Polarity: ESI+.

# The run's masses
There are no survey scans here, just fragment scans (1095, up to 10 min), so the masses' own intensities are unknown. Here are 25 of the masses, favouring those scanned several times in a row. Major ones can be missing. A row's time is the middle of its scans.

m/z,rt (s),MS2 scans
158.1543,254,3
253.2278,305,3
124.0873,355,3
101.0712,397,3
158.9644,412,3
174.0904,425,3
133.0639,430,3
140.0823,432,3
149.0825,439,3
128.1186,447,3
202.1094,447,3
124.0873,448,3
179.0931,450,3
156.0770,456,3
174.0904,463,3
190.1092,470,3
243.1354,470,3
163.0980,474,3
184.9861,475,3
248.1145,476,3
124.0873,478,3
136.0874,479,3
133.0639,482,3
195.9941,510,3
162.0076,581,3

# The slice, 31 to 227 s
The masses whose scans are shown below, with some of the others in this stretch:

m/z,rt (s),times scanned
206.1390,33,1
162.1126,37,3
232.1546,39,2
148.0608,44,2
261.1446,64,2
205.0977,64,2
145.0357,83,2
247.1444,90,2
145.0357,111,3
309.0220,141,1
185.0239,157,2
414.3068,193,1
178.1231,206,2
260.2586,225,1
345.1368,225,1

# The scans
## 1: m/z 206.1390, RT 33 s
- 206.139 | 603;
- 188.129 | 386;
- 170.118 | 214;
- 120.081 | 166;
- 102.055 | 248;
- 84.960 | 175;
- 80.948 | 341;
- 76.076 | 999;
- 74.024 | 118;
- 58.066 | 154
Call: Tentatively Dexpanthenol, CC(C)(CO)C(O)C(=O)NCCCO (C9H19NO4, [M+H]+). Class: Fatty Acyls.
Possible structures for C9H19NO4 [M+H]+ (probability):
- Dexpanthenol, CC(C)(CO)C(O)C(=O)NCCCO 57%
- 2,4-dihydroxy-2-(3-hydroxypropylamino)-3,3-dimethylbutanal, CC(C)(CO)C(O)(C=O)NCCCO 3%
- other 40%
Peak formulas, by exact mass:
- 58.066 = C3H8N+
- 74.024 = C2H4NO2+
- 76.076 = C3H10NO+
- 102.055 = C4H8NO2+
- 120.081 = C8H10N+
- 170.118 = C9H16NO2+ loss of 2 H2O
- 188.129 = C9H18NO3+ loss of H2O
- 206.139 = precursor

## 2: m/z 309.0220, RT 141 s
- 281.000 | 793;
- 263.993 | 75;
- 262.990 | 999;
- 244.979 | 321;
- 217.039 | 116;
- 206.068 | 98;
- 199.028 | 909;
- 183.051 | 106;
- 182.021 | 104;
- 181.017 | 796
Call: Likely calcium adduct ion: CaC11H13N2O4S+.

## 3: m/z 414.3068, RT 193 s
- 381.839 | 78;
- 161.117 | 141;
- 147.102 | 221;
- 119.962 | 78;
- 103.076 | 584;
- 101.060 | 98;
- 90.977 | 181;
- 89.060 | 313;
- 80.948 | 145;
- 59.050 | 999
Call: Tentatively 1,5-bis[2-[2-(2-methoxyethoxy)ethoxy]ethoxy]pentane, COCCOCCOCCOCCCCCOCCOCCOCCOC or a related isomer (C19H40O8, [M+NH4]+). Class: Organooxygen compounds.
Peak formulas, by exact mass:
- 59.050 = C3H7O+
- 89.060 = C4H9O2+
- 101.060 = C5H9O2+
- 103.076 = C5H11O2+
- 147.102 = C7H15O3+
- 161.117 = C8H17O3+

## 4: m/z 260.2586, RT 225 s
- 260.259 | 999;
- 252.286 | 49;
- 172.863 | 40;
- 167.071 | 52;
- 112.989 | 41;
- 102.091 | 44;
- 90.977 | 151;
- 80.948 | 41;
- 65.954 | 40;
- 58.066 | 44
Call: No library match. No confident formula. By mass alone: 102.091 C5H12NO+, 58.066 C3H8N+.

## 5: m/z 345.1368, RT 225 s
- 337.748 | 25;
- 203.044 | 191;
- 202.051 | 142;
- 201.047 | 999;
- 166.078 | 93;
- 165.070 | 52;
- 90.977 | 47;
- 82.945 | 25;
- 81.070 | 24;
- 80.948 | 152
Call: Tentatively De(carboxymethoxy) cetirizine acetic acid, O=C(O)CN1CCN(C(c2ccccc2)c2ccc(Cl)cc2)CC1 (C19H21ClN2O2, [M+H]+).
Possible structures for C19H21ClN2O2 [M+H]+ (probability):
- De(carboxymethoxy) cetirizine acetic acid, O=C(O)CN1CCN(C(c2ccccc2)c2ccc(Cl)cc2)CC1 55%
- other 45%
Peak formulas, by exact mass:
- 165.070 = C13H9+
- 201.047 = C13H10Cl+

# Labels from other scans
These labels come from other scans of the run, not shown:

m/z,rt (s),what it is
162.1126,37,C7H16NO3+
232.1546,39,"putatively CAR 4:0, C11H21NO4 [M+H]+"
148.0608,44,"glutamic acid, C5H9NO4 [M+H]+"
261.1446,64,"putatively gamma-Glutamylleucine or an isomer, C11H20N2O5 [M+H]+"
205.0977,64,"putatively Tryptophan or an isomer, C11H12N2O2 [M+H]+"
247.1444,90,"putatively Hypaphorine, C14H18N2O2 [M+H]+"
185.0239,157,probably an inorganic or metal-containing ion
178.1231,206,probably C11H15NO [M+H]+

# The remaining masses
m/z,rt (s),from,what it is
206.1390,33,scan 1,"tentatively Dexpanthenol, C9H19NO4 [M+H]+"
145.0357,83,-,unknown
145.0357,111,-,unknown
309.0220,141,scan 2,probably a calcium adduct ion
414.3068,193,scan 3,"tentatively 1,5-bis[2-[2-(2-methoxyethoxy)ethoxy]ethoxy]pentane or an isomer, C19H40O8 [M+NH4]+, usually a lab contaminant"
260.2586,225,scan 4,unknown
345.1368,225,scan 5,"tentatively De(carboxymethoxy) cetirizine acetic acid, C19H21ClN2O2 [M+H]+"